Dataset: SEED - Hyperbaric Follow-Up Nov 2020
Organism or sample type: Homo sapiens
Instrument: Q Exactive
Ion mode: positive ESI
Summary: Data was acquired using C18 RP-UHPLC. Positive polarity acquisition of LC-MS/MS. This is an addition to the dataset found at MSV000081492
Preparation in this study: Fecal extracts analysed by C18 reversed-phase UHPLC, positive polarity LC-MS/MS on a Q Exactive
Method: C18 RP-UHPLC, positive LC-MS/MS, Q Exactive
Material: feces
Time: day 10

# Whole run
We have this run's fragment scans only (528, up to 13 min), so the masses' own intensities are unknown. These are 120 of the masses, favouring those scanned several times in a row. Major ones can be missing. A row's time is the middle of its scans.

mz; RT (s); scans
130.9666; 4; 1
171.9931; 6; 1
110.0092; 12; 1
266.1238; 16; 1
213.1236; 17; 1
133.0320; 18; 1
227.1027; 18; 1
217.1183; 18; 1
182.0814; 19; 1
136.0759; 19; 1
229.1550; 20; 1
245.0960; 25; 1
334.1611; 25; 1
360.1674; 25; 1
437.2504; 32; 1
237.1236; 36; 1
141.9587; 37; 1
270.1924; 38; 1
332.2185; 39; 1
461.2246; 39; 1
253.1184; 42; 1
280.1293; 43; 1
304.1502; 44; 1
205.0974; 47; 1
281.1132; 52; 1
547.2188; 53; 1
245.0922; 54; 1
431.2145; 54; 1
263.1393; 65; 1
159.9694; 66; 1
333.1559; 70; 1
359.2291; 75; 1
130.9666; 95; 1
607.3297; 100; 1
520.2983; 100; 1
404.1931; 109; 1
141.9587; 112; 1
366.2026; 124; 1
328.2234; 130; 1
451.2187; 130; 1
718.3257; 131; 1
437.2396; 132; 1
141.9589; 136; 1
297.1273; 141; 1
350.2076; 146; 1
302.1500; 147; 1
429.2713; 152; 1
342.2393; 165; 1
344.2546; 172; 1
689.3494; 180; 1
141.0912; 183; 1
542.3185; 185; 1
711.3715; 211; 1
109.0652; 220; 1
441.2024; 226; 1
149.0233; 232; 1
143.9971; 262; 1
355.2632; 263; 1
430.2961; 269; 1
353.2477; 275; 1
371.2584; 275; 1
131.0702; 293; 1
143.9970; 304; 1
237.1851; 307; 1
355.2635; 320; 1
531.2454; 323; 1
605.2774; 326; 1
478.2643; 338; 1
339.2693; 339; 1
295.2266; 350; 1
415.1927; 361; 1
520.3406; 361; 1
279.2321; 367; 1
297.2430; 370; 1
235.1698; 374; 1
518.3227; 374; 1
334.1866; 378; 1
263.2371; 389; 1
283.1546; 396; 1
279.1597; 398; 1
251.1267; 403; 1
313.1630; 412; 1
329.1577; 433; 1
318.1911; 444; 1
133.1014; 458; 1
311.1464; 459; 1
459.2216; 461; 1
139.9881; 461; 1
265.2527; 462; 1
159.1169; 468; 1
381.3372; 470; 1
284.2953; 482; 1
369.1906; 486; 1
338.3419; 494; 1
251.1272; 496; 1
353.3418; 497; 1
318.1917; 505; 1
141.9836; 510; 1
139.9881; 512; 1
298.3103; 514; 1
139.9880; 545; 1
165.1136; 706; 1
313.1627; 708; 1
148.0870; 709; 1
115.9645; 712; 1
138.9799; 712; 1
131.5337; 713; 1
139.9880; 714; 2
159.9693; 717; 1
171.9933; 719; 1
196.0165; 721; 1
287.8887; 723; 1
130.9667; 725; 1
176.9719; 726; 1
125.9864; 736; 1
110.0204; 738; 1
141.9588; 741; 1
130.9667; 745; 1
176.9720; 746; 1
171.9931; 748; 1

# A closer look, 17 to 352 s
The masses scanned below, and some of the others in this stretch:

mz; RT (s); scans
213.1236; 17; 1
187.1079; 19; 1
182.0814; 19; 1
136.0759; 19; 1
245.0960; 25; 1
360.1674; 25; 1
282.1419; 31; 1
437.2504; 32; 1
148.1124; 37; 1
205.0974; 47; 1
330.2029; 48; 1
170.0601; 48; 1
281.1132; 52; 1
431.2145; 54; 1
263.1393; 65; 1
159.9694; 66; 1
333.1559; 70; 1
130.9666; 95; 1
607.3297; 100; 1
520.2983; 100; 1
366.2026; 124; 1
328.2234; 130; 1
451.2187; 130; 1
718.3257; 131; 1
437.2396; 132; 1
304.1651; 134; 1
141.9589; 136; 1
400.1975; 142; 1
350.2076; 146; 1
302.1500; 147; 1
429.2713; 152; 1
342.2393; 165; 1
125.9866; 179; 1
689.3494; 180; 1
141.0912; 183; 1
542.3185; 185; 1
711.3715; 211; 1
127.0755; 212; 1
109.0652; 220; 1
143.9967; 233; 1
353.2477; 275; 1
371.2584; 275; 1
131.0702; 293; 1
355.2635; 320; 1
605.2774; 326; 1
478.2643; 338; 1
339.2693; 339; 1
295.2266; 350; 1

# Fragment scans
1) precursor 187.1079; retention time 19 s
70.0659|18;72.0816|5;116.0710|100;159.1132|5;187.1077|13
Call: Likely Alanyl-proline, CC(N)C(=O)N1CCCC1C(=O)O or a close isomer (C8H14N2O3, [M+H]+). Likely class: Carboxylic acids and derivatives.
Annotated peaks:
70.0659: C4H8N+ (C4H7NO3 lost)
72.0816: C4H10N+ (C4H5NO3 lost)
116.0710: C5H10NO2+ (C3H5NO lost)
159.1132: C7H15N2O2+ (CO lost)
187.1077: C8H15N2O3+ (precursor)

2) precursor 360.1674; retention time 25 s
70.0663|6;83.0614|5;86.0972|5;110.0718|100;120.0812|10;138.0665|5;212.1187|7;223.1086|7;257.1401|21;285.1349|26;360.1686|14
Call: Likely NC(Cc1cnc[nH]1)C(=O)NC(Cc1ccccc1)C(=O)NCC(=O)O or a close isomer (C17H21N5O4, [M+H]+). Likely class: Polypeptides.
Annotated peaks:
70.0663: C4H8N+
83.0614: C4H7N2+
86.0972: C5H12N+
110.0718: C5H8N3+
120.0812: C8H10N+
138.0665: C6H8N3O+
212.1187: C13H14N3+ (C4H8N2O4 lost)
223.1086: C11H15N2O3+ (C6H7N3O lost)
257.1401: C14H17N4O+ (C3H5NO3 lost)
285.1349: C15H17N4O2+ (C2H5NO2 lost)
360.1686: C17H22N5O4+ (precursor)

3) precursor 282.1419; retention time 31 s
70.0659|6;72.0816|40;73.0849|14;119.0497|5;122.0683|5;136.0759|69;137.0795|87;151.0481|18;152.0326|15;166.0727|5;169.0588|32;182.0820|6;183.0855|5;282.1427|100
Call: Ion C11H21N3NaO4+, likely [M+Na]+ of C11H21N3O4; structure open. Another ion of the same compound would help confirm this.
Annotated peaks:
70.0659: C4H8N+
72.0816: C4H10N+
119.0497: C8H7O+
122.0683: C4H9N3Na+ (C7H12O4 lost)
136.0759: C8H10NO+
151.0481: C5H8N2NaO2+ (C6H13NO2 lost)
152.0326: C5H7NNaO3+ (C6H14N2O lost)
169.0588: C5H10N2NaO3+ (C6H11NO lost)
182.0820: C9H12NO3+
282.1427: C11H21N3NaO4+ (precursor)

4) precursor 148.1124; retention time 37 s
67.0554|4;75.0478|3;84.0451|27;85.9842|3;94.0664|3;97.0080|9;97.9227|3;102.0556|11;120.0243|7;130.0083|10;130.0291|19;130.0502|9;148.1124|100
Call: Composition C10H14N+; not identified further. May be an in-source fragment.

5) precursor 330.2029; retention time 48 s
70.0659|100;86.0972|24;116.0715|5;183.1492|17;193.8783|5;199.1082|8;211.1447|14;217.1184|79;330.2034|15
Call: Tentatively Ile-Pro-Thr, CCC(C)C(N)C(=O)N1CCCC1C(=O)NC(C(=O)O)C(C)O or a related isomer (C15H27N3O5, [M+H]+). Likely class: Carboxylic acids and derivatives.
Annotated peaks:
70.0659: C4H8N+
86.0972: C5H12N+
116.0715: C5H10NO2+
183.1492: C10H19N2O+ (C5H9NO4 lost)
199.1082: C9H15N2O3+ (C6H13NO2 lost)
211.1447: C11H19N2O2+ (C4H9NO3 lost)
217.1184: C9H17N2O4+ (C6H11NO lost)
330.2034: C15H28N3O5+ (precursor)

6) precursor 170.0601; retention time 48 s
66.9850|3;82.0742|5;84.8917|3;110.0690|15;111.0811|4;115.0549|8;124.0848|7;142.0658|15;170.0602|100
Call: Composition C11H8NO+; not identified further.

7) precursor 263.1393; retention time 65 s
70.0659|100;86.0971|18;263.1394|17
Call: Ion formula probably C14H19N2O3+.
Annotated peaks:
70.0659: C4H8N+ (C10H11NO3 lost)
86.0971: C5H12N+ (C9H7NO3 lost)
263.1394: C14H19N2O3+ (precursor)

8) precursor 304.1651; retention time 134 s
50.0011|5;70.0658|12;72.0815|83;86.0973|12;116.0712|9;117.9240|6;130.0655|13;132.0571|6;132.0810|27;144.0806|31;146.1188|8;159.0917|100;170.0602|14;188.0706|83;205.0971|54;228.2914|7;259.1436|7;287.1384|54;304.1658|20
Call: Likely Val-trp, CC(C)C(N)C(=O)NC(Cc1c[nH]c2ccccc12)C(=O)O or a close isomer (C16H21N3O3, [M+H]+). Likely class: Carboxylic acids and derivatives.
Annotated peaks:
70.0658: C4H8N+
72.0815: C4H10N+
86.0973: C5H12N+
116.0712: C5H10NO2+ (C11H12N2O lost)
130.0655: C9H8N+ (C7H14N2O3 lost)
132.0810: C9H10N+ (C7H12N2O3 lost)
144.0806: C10H10N+ (C6H12N2O3 lost)
146.1188: C7H16NO2+ (C9H6N2O lost)
159.0917: C10H11N2+ (C6H11NO3 lost)
170.0602: C11H8NO+ (C5H14N2O2 lost)
188.0706: C11H10NO2+ (C5H12N2O lost)
205.0971: C11H13N2O2+ (C5H9NO lost)
304.1658: C16H22N3O3+ (precursor)

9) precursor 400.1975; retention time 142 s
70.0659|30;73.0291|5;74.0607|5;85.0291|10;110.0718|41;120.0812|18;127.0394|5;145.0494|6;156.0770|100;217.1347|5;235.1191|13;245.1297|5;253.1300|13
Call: Tentatively NC(Cc1ccccc1)C(=O)N1CCCC1C(=O)NC(Cc1cnc[nH]1)C(=O)O or a related isomer (C20H25N5O4, [M+H]+). Likely class: Polypeptides.
Annotated peaks:
70.0659: C4H8N+
73.0291: C3H5O2+
74.0607: C3H8NO+
85.0291: C4H5O2+
110.0718: C5H8N3+
120.0812: C8H10N+
127.0394: C6H7O3+
145.0494: C6H9O4+
156.0770: C6H10N3O2+
217.1347: C13H17N2O+ (C7H9N3O3 lost)
235.1191: C11H15N4O2+ (C9H11NO2 lost)
245.1297: C14H17N2O2+ (C6H9N3O2 lost)
253.1300: C11H17N4O3+ (C9H9NO lost)

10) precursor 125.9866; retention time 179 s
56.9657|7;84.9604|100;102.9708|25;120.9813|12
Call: Reads as calcium adduct ion (CaC3H4NO2+).

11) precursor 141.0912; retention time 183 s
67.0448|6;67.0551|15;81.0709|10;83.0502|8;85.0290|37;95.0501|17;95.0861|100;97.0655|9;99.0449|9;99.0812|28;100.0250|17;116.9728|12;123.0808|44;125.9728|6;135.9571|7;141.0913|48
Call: Ion C8H13O2+, likely [M+H]+ of C8H12O2; structure open.
Annotated peaks:
67.0551: C5H7+ (C3H6O2 lost)
81.0709: C6H9+ (C2H4O2 lost)
83.0502: C5H7O+ (C3H6O lost)
85.0290: C4H5O2+ (C4H8 lost)
95.0501: C6H7O+ (C2H6O lost)
95.0861: C7H11+ (CH2O2 lost)
97.0655: C6H9O+ (C2H4O lost)
99.0449: C5H7O2+ (C3H6 lost)
99.0812: C6H11O+ (C2H2O lost)
141.0913: C8H13O2+ (precursor)

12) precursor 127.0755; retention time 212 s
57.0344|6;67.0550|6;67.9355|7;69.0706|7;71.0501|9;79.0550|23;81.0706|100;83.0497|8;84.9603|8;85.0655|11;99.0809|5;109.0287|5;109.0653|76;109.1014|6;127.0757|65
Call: Ion C7H11O2+, likely [M+H]+ of C7H10O2; structure open.
Annotated peaks:
57.0344: C3H5O+ (C4H6O lost)
67.0550: C5H7+ (C2H4O2 lost)
69.0706: C5H9+ (C2H2O2 lost)
71.0501: C4H7O+ (C3H4O lost)
79.0550: C6H7+ (CH4O2 lost)
81.0706: C6H9+ (CH2O2 lost)
83.0497: C5H7O+ (C2H4O lost)
85.0655: C5H9O+ (C2H2O lost)
99.0809: C6H11O+ (CO lost)
109.0653: C7H9O+ (H2O lost)
127.0757: C7H11O2+ (precursor)
Ranked candidates for C7H10O2 [M+H]+:
2-methylhex-2-enedial, CC(C=O)=CCCC=O, p=11%
other, p=89%

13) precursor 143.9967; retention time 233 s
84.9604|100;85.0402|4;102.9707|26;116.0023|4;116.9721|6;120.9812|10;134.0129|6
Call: Reads as calcium adduct ion (CaC4H5N2Na+).

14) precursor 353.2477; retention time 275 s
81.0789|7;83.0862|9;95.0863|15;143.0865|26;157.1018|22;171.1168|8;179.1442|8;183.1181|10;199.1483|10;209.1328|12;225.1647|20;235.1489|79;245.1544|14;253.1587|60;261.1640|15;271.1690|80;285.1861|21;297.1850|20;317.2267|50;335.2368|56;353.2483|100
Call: Composition C24H33O2+; not identified further. A better scan would help confirm this.
Annotated peaks:
83.0862: C6H11+
95.0863: C7H11+
143.0865: C11H11+
157.1018: C12H13+ (C12H20O2 lost)
171.1168: C13H15+ (C11H18O2 lost)
179.1442: C12H19O+ (C12H14O lost)
183.1181: C14H15+ (C10H18O2 lost)
199.1483: C15H19+ (C9H14O2 lost)
209.1328: C16H17+ (C8H16O2 lost)
225.1647: C17H21+ (C7H12O2 lost)
235.1489: C18H19+ (C6H14O2 lost)
245.1544: C16H21O2+ (C8H12 lost)
253.1587: C18H21O+ (C6H12O lost)
271.1690: C18H23O2+ (C6H10 lost)
285.1861: C19H25O2+ (C5H8 lost)
297.1850: C20H25O2+ (C4H8 lost)
317.2267: C24H29+ (2 H2O lost)
335.2368: C24H31O+ (H2O lost)
353.2483: C24H33O2+ (precursor)

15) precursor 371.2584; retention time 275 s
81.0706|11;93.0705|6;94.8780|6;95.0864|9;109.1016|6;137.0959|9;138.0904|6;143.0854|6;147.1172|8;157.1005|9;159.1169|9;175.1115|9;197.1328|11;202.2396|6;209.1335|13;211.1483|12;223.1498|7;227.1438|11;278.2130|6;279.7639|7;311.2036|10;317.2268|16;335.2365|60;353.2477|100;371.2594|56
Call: Ion C24H35O3+, likely [M+H-2H2O]+ of C24H38O5; structure open. Likely class: Steroids and steroid derivatives.
Annotated peaks:
81.0706: C6H9+
93.0705: C7H9+
95.0864: C7H11+
109.1016: C8H13+
137.0959: C9H13O+
143.0854: C11H11+
147.1172: C11H15+
159.1169: C12H15+
175.1115: C12H15O+ (C12H20O2 lost)
197.1328: C15H17+ (C9H18O3 lost)
209.1335: C16H17+ (C8H18O3 lost)
211.1483: C16H19+ (C8H16O3 lost)
227.1438: C16H19O+ (C8H16O2 lost)
317.2268: C24H29+ (3 H2O lost)
353.2477: C24H33O2+ (H2O lost)
371.2594: C24H35O3+ (precursor)
Ranked candidates for C24H38O5 [M+H-2H2O]+:
CC(CCC(=O)O)C1CCC2C3C(=CC(O)C12C)C1(C)CCC(O)CC1CC3O, p=12%
CC(CCC(=O)O)C1CCC2C3C(=O)C(O)C4CC(O)CCC4(C)C3CCC12C, p=10%
CC(CCC(=O)O)C1CCC2C3C(O)C=C4CC(O)CCC4(C)C3C(O)CC12C, p=3%
other, p=75%

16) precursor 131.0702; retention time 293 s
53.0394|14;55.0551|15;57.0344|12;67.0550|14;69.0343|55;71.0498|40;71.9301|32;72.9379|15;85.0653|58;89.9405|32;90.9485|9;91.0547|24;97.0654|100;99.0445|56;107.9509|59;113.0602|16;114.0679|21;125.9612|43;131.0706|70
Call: Ion C6H11O3+, likely [M+H]+ of C6H10O3; structure open.

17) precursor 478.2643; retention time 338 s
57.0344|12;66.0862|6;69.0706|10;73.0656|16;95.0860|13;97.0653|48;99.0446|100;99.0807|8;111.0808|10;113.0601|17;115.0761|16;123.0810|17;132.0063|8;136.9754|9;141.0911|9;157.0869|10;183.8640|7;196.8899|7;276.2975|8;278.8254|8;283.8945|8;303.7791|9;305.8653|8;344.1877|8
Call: By mass alone: 141.0911 C8H13O2+, 115.0761 C6H11O2+, 113.0601 C6H9O2+, 111.0808 C7H11O+, 99.0807 C6H11O+, 99.0446 C5H7O2+, 97.0653 C6H9O+, 95.0860 C7H11+. Formula candidates: C22H40NO10+, score 0.44.

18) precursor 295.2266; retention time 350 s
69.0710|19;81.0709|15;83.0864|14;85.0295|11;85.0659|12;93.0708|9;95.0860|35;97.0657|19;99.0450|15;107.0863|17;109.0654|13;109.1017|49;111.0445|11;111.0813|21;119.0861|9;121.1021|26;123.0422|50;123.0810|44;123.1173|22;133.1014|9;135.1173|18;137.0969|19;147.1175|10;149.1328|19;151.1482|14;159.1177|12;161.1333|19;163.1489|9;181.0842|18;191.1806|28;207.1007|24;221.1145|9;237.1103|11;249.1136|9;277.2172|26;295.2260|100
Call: Composition C18H31O3+; not identified further.
Annotated peaks:
69.0710: C5H9+
81.0709: C6H9+
83.0864: C6H11+
85.0295: C4H5O2+
85.0659: C5H9O+
93.0708: C7H9+
95.0860: C7H11+
97.0657: C6H9O+ (C12H22O2 lost)
99.0450: C5H7O2+ (C13H24O lost)
107.0863: C8H11+ (C10H20O3 lost)
109.0654: C7H9O+ (C11H22O2 lost)
109.1017: C8H13+ (C10H18O3 lost)
111.0445: C6H7O2+ (C12H24O lost)
111.0813: C7H11O+ (C11H20O2 lost)
119.0861: C9H11+ (C9H20O3 lost)
121.1021: C9H13+ (C9H18O3 lost)
123.1173: C9H15+ (C9H16O3 lost)
133.1014: C10H13+ (C8H18O3 lost)
135.1173: C10H15+ (C8H16O3 lost)
137.0969: C9H13O+ (C9H18O2 lost)
147.1175: C11H15+ (C7H16O3 lost)
149.1328: C11H17+ (C7H14O3 lost)
151.1482: C11H19+ (C7H12O3 lost)
159.1177: C12H15+
161.1333: C12H17+ (C6H14O3 lost)
163.1489: C12H19+ (C6H12O3 lost)
191.1806: C14H23+ (C4H8O3 lost)
277.2172: C18H29O2+ (H2O lost)
295.2260: C18H31O3+ (precursor)

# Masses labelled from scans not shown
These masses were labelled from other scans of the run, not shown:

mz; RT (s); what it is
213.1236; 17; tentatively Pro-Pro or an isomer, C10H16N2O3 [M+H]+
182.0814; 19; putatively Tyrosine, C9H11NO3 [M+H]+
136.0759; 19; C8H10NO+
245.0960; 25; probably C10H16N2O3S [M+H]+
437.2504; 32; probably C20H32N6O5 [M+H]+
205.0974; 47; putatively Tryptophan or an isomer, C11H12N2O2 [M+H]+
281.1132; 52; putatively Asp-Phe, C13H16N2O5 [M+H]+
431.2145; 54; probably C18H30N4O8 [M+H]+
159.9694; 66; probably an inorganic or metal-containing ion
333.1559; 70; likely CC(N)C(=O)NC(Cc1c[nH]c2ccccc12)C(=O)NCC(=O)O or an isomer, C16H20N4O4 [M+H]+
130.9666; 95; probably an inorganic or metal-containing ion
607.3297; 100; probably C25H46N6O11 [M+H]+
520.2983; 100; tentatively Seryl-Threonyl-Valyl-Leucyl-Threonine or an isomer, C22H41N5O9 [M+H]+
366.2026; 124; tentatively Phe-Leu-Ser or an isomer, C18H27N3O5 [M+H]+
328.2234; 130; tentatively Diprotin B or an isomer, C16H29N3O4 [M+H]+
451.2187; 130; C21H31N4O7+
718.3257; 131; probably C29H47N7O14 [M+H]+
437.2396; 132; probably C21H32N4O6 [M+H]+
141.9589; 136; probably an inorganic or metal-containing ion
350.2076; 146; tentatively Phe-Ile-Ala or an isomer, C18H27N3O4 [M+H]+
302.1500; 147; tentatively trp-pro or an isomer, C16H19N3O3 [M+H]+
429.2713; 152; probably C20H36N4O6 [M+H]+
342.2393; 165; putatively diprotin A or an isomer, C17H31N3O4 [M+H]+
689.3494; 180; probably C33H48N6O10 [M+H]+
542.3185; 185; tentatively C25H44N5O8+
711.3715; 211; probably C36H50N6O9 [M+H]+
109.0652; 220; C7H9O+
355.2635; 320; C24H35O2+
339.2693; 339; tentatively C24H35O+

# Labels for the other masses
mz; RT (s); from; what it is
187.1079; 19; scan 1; likely Alanyl-proline or an isomer, C8H14N2O3 [M+H]+
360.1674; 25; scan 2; likely NC(Cc1cnc[nH]1)C(=O)NC(Cc1ccccc1)C(=O)NCC(=O)O or an isomer, C17H21N5O4 [M+H]+
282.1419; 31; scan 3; probably C11H21N3O4 [M+Na]+
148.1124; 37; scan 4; probably C10H14N+
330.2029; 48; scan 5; tentatively Ile-Pro-Thr or an isomer, C15H27N3O5 [M+H]+
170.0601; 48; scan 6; probably C11H8NO+
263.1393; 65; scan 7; tentatively C14H19N2O3+
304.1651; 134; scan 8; likely Val-trp or an isomer, C16H21N3O3 [M+H]+
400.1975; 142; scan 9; tentatively NC(Cc1ccccc1)C(=O)N1CCCC1C(=O)NC(Cc1cnc[nH]1)C(=O)O or an isomer, C20H25N5O4 [M+H]+
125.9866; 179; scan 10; probably a calcium adduct ion
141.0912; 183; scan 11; probably C8H12O2 [M+H]+
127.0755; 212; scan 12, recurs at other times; probably C7H10O2 [M+H]+ (perhaps background, or a peak's tail)
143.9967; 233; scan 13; probably a calcium adduct ion
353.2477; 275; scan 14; probably C24H33O2+
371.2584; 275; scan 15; probably C24H38O5 [M+H-2H2O]+
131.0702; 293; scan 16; probably C6H10O3 [M+H]+
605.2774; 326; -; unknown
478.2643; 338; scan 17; unknown
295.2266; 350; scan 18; C18H31O3+